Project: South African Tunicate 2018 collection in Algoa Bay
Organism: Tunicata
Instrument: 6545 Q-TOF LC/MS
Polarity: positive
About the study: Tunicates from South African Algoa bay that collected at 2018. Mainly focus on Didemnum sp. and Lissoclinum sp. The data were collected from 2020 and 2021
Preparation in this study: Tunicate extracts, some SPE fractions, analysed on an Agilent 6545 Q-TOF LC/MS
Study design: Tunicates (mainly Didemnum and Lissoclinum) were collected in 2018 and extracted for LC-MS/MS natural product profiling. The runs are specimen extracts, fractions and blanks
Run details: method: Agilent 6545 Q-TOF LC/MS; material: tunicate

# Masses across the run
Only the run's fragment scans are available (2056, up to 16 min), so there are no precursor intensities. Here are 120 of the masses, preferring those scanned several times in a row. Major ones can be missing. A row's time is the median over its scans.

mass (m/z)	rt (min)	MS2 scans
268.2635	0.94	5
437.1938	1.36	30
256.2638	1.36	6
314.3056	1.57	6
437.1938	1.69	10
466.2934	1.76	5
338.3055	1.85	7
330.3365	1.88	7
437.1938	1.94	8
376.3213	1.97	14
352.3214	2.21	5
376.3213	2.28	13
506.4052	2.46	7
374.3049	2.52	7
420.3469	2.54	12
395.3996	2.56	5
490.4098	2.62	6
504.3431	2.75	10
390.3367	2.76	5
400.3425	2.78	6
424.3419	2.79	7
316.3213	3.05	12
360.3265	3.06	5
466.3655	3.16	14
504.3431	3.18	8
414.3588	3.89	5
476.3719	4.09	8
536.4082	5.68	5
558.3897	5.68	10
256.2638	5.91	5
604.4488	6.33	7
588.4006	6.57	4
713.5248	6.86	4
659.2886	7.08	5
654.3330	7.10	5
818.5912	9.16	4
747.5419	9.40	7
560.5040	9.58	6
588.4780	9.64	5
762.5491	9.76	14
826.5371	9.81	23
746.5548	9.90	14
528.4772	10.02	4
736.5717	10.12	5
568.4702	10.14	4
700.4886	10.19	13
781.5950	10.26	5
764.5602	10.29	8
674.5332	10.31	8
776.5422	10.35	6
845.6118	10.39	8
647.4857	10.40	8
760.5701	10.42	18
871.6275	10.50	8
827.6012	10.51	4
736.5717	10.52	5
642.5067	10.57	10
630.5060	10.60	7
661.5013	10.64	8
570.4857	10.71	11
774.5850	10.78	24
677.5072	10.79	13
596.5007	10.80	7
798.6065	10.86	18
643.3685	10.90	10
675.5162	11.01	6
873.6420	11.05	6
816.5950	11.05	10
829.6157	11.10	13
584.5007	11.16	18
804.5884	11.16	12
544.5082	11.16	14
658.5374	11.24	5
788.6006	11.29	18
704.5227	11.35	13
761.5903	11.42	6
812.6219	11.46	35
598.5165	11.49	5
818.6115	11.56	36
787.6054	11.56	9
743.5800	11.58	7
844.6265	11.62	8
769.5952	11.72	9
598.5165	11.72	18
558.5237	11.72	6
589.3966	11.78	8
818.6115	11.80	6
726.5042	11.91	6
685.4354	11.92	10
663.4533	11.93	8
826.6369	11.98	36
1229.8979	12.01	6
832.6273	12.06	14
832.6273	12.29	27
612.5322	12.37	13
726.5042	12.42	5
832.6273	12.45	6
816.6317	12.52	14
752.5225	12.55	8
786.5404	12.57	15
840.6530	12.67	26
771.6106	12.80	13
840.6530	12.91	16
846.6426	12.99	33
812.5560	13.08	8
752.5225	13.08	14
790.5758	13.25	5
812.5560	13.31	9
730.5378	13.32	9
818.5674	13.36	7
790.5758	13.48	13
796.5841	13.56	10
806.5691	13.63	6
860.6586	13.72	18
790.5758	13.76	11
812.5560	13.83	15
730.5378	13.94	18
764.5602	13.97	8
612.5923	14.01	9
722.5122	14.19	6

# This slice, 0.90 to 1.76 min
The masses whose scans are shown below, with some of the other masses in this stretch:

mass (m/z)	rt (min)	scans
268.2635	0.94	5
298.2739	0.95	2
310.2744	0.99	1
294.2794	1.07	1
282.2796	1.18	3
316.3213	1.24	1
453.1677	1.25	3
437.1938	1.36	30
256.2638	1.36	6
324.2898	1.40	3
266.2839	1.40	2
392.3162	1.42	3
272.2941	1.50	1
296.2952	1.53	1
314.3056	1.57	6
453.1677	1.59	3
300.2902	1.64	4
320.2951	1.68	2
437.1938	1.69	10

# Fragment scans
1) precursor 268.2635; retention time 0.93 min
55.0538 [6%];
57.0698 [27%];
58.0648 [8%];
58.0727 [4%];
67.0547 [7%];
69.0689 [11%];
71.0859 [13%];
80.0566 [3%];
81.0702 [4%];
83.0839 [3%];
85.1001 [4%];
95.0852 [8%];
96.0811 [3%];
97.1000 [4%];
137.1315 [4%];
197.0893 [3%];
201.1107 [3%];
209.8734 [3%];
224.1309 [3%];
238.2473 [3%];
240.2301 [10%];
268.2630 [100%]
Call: Likely formula C17H33NO ([M+H]+, ion C17H34NO+).
Annotated peaks: 268.2630 C17H34NO+ precursor; 240.2301 C15H30NO+ loss of C2H4; 137.1315 C10H17+; 97.1000 C7H13+; 96.0811 C6H10N+; 95.0852 C7H11+; 85.1001 C6H13+; 81.0702 C6H9+; 71.0859 C5H11+; 69.0689 C5H9+; 67.0547 C5H7+; 58.0648 C3H8N+; 57.0698 C4H9+; 55.0538 C4H7+

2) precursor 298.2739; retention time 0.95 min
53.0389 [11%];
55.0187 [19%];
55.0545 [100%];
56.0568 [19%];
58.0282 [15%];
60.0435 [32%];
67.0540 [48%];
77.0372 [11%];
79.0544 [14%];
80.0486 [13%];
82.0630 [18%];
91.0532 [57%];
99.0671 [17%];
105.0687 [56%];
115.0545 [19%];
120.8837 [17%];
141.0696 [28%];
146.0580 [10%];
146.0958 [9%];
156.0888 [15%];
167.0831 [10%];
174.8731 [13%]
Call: Composition C18H36NO2+; not identified further.
Annotated peaks: 105.0687 C8H9+; 91.0532 C7H7+; 80.0486 C5H6N+; 79.0544 C6H7+; 67.0540 C5H7+; 60.0435 C2H6NO+; 58.0282 C2H4NO+; 55.0545 C4H7+; 53.0389 C4H5+

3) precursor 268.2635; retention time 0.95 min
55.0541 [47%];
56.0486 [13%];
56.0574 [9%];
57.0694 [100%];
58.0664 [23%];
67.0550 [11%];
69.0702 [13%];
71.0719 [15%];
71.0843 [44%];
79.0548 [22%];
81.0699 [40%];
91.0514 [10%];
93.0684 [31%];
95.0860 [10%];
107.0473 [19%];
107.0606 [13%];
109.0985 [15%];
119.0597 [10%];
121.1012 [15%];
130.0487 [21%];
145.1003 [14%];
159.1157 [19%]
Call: Composition C17H34NO+; not identified further.
Annotated peaks: 121.1012 C9H13+; 95.0860 C7H11+; 81.0699 C6H9+; 79.0548 C6H7+; 69.0702 C5H9+; 67.0550 C5H7+; 57.0694 C4H9+; 56.0486 C3H6N+; 55.0541 C4H7+

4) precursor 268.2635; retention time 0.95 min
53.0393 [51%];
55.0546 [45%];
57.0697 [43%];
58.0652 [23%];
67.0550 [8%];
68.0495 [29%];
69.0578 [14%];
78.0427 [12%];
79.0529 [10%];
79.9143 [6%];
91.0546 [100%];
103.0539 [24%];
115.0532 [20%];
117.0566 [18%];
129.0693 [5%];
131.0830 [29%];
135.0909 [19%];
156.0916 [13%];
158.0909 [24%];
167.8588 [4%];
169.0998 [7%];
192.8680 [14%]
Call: Composition C17H34NO+; not identified further.
Annotated peaks: 91.0546 C7H7+; 68.0495 C4H6N+; 67.0550 C5H7+; 58.0652 C3H8N+; 57.0697 C4H9+; 55.0546 C4H7+; 53.0393 C4H5+

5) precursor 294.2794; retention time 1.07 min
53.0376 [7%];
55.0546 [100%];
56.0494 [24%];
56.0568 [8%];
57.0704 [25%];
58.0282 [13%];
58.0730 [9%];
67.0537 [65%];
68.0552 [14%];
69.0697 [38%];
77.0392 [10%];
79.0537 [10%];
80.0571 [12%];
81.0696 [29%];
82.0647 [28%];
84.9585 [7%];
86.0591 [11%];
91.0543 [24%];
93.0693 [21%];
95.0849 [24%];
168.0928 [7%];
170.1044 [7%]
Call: Likely formula C19H35NO ([M+H]+, ion C19H36NO+).
Annotated peaks: 95.0849 C7H11+; 93.0693 C7H9+; 91.0543 C7H7+; 86.0591 C4H8NO+; 82.0647 C5H8N+; 81.0696 C6H9+; 79.0537 C6H7+; 77.0392 C6H5+; 69.0697 C5H9+; 67.0537 C5H7+; 58.0282 C2H4NO+; 57.0704 C4H9+; 56.0494 C3H6N+; 55.0546 C4H7+; 53.0376 C4H5+

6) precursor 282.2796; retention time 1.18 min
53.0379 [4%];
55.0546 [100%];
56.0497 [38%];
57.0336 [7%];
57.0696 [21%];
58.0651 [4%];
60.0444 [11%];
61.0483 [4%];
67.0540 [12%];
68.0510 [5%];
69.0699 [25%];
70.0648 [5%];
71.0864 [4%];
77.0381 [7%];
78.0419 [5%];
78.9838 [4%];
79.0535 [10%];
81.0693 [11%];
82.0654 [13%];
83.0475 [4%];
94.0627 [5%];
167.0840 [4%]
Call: Composition C18H36NO+; not identified further.
Annotated peaks: 82.0654 C5H8N+; 81.0693 C6H9+; 79.0535 C6H7+; 77.0381 C6H5+; 70.0648 C4H8N+; 69.0699 C5H9+; 67.0540 C5H7+; 60.0444 C2H6NO+; 57.0696 C4H9+; 57.0336 C3H5O+; 56.0497 C3H6N+; 55.0546 C4H7+; 53.0379 C4H5+

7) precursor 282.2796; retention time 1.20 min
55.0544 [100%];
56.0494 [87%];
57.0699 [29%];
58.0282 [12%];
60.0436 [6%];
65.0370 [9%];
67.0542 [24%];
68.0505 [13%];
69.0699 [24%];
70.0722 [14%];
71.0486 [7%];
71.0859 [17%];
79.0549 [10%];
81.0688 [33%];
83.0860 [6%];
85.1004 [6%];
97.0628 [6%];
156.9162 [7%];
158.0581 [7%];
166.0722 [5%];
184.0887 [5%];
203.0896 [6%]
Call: Composition C18H36NO+; not identified further.
Annotated peaks: 85.1004 C6H13+; 83.0860 C6H11+; 81.0688 C6H9+; 79.0549 C6H7+; 71.0859 C5H11+; 71.0486 C4H7O+; 69.0699 C5H9+; 67.0542 C5H7+; 60.0436 C2H6NO+; 58.0282 C2H4NO+; 57.0699 C4H9+; 56.0494 C3H6N+; 55.0544 C4H7+

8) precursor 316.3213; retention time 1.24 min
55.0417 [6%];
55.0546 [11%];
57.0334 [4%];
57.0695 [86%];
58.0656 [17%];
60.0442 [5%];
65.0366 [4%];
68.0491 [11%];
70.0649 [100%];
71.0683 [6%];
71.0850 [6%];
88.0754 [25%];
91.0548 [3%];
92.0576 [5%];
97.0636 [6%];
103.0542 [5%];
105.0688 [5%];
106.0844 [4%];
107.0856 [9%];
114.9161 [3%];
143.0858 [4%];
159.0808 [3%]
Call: Composition C19H42NO2+; not identified further. Likely class: Fatty Acyls.
Annotated peaks: 107.0856 C8H11+; 97.0636 C6H9O+; 71.0850 C5H11+; 57.0695 C4H9+; 55.0546 C4H7+

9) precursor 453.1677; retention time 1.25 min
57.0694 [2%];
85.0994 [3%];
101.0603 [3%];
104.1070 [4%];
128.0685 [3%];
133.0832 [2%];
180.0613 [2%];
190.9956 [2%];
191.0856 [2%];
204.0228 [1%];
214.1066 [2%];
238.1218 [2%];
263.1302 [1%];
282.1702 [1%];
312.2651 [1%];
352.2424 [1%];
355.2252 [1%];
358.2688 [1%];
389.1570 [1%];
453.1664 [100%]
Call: Ion formula probably C24H30KO6+. A better scan would help confirm this.

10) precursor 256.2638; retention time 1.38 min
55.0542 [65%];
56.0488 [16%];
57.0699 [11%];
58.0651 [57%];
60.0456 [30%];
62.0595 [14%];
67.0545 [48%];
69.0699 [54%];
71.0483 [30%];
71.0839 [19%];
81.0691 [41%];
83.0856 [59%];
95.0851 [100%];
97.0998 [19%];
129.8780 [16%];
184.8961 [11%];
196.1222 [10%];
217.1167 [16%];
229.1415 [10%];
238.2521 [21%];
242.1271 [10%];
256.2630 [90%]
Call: Likely formula C16H33NO ([M+H]+, ion C16H34NO+).
Annotated peaks: 256.2630 C16H34NO+ precursor; 238.2521 C16H32N+ loss of H2O; 95.0851 C7H11+; 83.0856 C6H11+; 81.0691 C6H9+; 71.0483 C4H7O+; 69.0699 C5H9+; 67.0545 C5H7+; 62.0595 C2H8NO+; 58.0651 C3H8N+; 57.0699 C4H9+; 56.0488 C3H6N+; 55.0542 C4H7+

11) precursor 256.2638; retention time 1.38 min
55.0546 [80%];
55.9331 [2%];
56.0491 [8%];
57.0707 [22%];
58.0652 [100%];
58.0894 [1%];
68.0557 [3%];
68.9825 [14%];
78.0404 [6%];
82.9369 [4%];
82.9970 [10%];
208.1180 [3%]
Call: Composition C16H34NO+; not identified further.
Annotated peaks: 58.0652 C3H8N+; 56.0491 C3H6N+; 55.0546 C4H7+
Possible structures for C16H33NO [M+H]+ (probability): 1-(dimethylamino)tetradecan-3-one, CCCCCCCCCCCC(=O)CCN(C)C: 0.14; something else: 0.86

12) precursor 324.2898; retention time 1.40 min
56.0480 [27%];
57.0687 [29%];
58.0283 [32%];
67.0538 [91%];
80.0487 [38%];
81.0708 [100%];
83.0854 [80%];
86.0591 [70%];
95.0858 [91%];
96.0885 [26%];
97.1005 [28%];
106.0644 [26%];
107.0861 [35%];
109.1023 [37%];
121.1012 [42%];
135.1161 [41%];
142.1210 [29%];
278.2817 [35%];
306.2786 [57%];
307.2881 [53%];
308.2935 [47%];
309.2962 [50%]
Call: Composition C20H38NO2+; not identified further.
Annotated peaks: 306.2786 C20H36NO+ loss of H2O; 135.1161 C10H15+; 121.1012 C9H13+; 107.0861 C8H11+; 97.1005 C7H13+; 95.0858 C7H11+; 83.0854 C6H11+; 67.0538 C5H7+; 57.0687 C4H9+

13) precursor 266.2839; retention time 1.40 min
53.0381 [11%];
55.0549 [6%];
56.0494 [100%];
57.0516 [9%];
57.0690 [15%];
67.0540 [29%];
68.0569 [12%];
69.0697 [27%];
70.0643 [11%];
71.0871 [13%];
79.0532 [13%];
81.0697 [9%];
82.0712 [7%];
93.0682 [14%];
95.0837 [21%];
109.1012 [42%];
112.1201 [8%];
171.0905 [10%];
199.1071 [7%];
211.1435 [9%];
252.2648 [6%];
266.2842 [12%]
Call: Composition C18H36N+; not identified further.
Annotated peaks: 266.2842 C18H36N+ precursor; 109.1012 C8H13+; 81.0697 C6H9+; 79.0532 C6H7+; 70.0643 C4H8N+; 69.0697 C5H9+; 67.0540 C5H7+; 57.0690 C4H9+; 56.0494 C3H6N+; 55.0549 C4H7+; 53.0381 C4H5+

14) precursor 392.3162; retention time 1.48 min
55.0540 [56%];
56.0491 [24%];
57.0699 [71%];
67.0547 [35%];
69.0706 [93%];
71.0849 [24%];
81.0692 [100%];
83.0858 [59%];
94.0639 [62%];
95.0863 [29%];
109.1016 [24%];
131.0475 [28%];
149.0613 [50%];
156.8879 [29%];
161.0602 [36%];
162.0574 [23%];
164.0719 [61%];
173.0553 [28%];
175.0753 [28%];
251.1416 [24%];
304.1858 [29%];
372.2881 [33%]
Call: Composition C24H42NO3+; not identified further.
Annotated peaks: 175.0753 C11H11O2+; 109.1016 C8H13+; 94.0639 C6H8N+; 83.0858 C6H11+; 81.0692 C6H9+; 71.0849 C5H11+; 69.0706 C5H9+; 67.0547 C5H7+; 57.0699 C4H9+; 56.0491 C3H6N+; 55.0540 C4H7+

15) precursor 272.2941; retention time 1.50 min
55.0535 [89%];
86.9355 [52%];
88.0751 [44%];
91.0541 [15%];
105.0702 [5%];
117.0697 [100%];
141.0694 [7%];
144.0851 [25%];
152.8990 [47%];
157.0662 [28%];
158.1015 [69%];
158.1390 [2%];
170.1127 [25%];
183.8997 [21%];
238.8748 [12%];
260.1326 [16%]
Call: Composition C17H38NO+; not identified further. A better scan would help confirm this. Much of the strong signal is not assigned to this ion.

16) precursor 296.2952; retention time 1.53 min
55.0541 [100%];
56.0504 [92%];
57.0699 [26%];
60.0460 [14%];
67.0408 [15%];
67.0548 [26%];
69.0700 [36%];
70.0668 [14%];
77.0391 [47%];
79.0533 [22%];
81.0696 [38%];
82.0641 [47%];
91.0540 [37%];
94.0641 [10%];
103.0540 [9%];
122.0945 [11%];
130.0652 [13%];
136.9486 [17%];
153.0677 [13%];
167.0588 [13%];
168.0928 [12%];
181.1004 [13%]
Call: Likely formula C19H37NO ([M+H]+, ion C19H38NO+).
Annotated peaks: 94.0641 C6H8N+; 91.0540 C7H7+; 82.0641 C5H8N+; 81.0696 C6H9+; 79.0533 C6H7+; 77.0391 C6H5+; 69.0700 C5H9+; 67.0548 C5H7+; 57.0699 C4H9+; 55.0541 C4H7+

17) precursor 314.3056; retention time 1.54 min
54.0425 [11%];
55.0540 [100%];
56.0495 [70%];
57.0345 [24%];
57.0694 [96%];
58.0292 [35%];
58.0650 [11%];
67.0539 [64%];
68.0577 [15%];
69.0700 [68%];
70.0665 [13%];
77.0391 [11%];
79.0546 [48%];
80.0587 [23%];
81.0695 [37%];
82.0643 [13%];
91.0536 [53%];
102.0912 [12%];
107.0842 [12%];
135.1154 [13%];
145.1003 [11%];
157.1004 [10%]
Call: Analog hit: SPB 18:1;O2 | [M+H]+ | delta +14.0157 | +CH2. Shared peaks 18, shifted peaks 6. Likely C19H39NO2, observed as [M+H]+. Treat the relationship as a lead only.
Annotated peaks: 91.0536 C7H7+; 82.0643 C5H8N+; 81.0695 C6H9+; 79.0546 C6H7+; 69.0700 C5H9+; 67.0539 C5H7+; 58.0650 C3H8N+; 58.0292 C2H4NO+; 57.0694 C4H9+; 56.0495 C3H6N+; 55.0540 C4H7+

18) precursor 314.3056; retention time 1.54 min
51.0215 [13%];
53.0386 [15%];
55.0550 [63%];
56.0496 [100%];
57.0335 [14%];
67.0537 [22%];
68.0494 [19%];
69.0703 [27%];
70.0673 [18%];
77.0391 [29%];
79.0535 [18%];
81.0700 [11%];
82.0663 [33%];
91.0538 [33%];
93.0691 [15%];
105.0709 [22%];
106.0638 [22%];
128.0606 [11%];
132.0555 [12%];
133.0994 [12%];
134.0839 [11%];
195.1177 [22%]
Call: Likely formula C19H39NO2 ([M+H]+, ion C19H40NO2+).
Annotated peaks: 93.0691 C7H9+; 91.0538 C7H7+; 81.0700 C6H9+; 79.0535 C6H7+; 77.0391 C6H5+; 69.0703 C5H9+; 68.0494 C4H6N+; 67.0537 C5H7+; 57.0335 C3H5O+; 56.0496 C3H6N+; 55.0550 C4H7+; 53.0386 C4H5+

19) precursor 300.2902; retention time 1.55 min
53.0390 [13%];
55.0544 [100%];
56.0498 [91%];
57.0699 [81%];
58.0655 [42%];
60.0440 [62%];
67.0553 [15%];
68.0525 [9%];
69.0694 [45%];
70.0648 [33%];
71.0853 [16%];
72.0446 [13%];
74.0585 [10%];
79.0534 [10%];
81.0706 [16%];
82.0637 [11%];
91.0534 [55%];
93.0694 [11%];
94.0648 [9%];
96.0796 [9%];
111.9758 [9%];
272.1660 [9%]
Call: Composition C18H38NO2+; not identified further.
Annotated peaks: 96.0796 C6H10N+; 94.0648 C6H8N+; 93.0694 C7H9+; 91.0534 C7H7+; 81.0706 C6H9+; 79.0534 C6H7+; 72.0446 C3H6NO+; 71.0853 C5H11+; 70.0648 C4H8N+; 69.0694 C5H9+; 60.0440 C2H6NO+; 58.0655 C3H8N+; 57.0699 C4H9+; 56.0498 C3H6N+; 55.0544 C4H7+; 53.0390 C4H5+

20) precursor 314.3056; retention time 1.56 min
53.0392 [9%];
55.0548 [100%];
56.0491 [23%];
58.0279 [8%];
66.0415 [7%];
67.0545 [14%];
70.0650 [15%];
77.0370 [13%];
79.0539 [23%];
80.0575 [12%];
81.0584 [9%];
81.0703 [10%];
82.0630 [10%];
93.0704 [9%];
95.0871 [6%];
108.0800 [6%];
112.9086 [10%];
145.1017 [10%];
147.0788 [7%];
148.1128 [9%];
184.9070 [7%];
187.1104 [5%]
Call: Composition C19H40NO2+; not identified further.
Annotated peaks: 93.0704 C7H9+; 81.0703 C6H9+; 79.0539 C6H7+; 67.0545 C5H7+; 55.0548 C4H7+; 53.0392 C4H5+

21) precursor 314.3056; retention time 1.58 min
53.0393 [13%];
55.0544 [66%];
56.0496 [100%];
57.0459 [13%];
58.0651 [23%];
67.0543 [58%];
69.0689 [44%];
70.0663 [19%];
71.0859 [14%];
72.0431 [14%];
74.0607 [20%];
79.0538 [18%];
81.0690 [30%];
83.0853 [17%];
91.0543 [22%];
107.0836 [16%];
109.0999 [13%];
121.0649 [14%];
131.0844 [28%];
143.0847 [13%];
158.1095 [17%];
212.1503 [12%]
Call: Composition C19H40NO2+; not identified further.
Annotated peaks: 109.0999 C8H13+; 91.0543 C7H7+; 83.0853 C6H11+; 81.0690 C6H9+; 79.0538 C6H7+; 74.0607 C3H8NO+; 71.0859 C5H11+; 69.0689 C5H9+; 67.0543 C5H7+; 58.0651 C3H8N+; 56.0496 C3H6N+; 55.0544 C4H7+; 53.0393 C4H5+

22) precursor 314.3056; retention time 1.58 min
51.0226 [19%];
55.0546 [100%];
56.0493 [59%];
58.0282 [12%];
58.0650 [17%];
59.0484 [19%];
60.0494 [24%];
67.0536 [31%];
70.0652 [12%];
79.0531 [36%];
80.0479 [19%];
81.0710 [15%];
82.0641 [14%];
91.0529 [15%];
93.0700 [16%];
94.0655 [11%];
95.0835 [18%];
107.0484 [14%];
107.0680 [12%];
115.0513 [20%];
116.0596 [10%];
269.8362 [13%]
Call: Composition C19H40NO2+; not identified further.
Annotated peaks: 94.0655 C6H8N+; 93.0700 C7H9+; 91.0529 C7H7+; 82.0641 C5H8N+; 79.0531 C6H7+; 70.0652 C4H8N+; 67.0536 C5H7+; 59.0484 C3H7O+; 58.0650 C3H8N+; 58.0282 C2H4NO+; 56.0493 C3H6N+; 55.0546 C4H7+; 51.0226 C4H3+

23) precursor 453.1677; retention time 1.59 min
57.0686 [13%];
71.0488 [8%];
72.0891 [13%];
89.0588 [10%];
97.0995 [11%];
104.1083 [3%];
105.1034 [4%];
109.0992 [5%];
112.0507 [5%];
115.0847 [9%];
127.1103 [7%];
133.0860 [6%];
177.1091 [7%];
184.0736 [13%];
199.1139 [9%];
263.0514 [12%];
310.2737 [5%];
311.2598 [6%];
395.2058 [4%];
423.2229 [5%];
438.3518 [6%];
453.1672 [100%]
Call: Small ions: 133.0860 C6H13O3+, 89.0588 C4H9O2+. Often a marker: 133.0860 (polyethylene glycol unit), 89.0588 (polyethylene glycol unit); isomers are possible.

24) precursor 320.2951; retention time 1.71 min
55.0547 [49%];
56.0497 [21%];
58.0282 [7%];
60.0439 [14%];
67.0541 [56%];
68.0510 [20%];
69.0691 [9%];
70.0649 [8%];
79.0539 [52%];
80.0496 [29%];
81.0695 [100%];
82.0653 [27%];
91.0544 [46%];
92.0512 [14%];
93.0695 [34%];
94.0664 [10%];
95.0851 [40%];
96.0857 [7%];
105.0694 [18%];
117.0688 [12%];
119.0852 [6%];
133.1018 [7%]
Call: Likely formula C21H37NO ([M+H]+, ion C21H38NO+).
Annotated peaks: 119.0852 C9H11+; 117.0688 C9H9+; 105.0694 C8H9+; 95.0851 C7H11+; 93.0695 C7H9+; 91.0544 C7H7+; 82.0653 C5H8N+; 81.0695 C6H9+; 80.0496 C5H6N+; 79.0539 C6H7+; 70.0649 C4H8N+; 69.0691 C5H9+; 67.0541 C5H7+; 60.0439 C2H6NO+; 58.0282 C2H4NO+; 56.0497 C3H6N+; 55.0547 C4H7+

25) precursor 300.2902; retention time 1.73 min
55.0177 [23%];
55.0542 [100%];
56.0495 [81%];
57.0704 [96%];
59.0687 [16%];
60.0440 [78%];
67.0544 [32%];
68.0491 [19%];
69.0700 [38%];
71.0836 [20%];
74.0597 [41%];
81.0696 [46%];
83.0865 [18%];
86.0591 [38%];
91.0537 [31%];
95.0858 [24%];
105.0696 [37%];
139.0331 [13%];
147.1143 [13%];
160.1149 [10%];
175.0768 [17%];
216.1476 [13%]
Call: Composition C18H38NO2+; not identified further.
Annotated peaks: 105.0696 C8H9+; 95.0858 C7H11+; 91.0537 C7H7+; 86.0591 C4H8NO+; 81.0696 C6H9+; 74.0597 C3H8NO+; 69.0700 C5H9+; 68.0491 C4H6N+; 67.0544 C5H7+; 60.0440 C2H6NO+; 57.0704 C4H9+; 56.0495 C3H6N+; 55.0542 C4H7+; 55.0177 C3H3O+

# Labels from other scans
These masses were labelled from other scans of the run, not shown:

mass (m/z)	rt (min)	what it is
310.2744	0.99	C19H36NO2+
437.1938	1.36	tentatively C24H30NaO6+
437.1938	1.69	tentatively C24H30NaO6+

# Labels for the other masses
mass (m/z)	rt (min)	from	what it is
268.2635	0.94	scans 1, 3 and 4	probably C17H33NO [M+H]+
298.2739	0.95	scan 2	C18H36NO2+
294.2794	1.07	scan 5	probably C19H35NO [M+H]+
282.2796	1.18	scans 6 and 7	C18H36NO+
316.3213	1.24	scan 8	C19H42NO2+
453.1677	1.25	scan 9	tentatively C24H30KO6+
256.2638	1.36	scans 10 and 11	probably C16H33NO [M+H]+
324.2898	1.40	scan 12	C20H38NO2+
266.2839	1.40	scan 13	C18H36N+
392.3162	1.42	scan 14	C24H42NO3+
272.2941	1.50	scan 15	probably C17H38NO+ (the spectrum may be mixed)
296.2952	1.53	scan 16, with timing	probably [M+H-H2O]+ of the molecule that gives 314.3056 (C19H39NO2)
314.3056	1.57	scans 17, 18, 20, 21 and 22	probably C19H39NO2 [M+H]+
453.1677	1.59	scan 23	not assigned
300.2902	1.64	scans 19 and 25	C18H38NO2+
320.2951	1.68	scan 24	probably C21H37NO [M+H]+

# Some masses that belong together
- At 1.57 min, 2 masses probably come from one molecule, C19H39NO2: 314.3056 [M+H]+ and 296.2952 [M+H-H2O]+.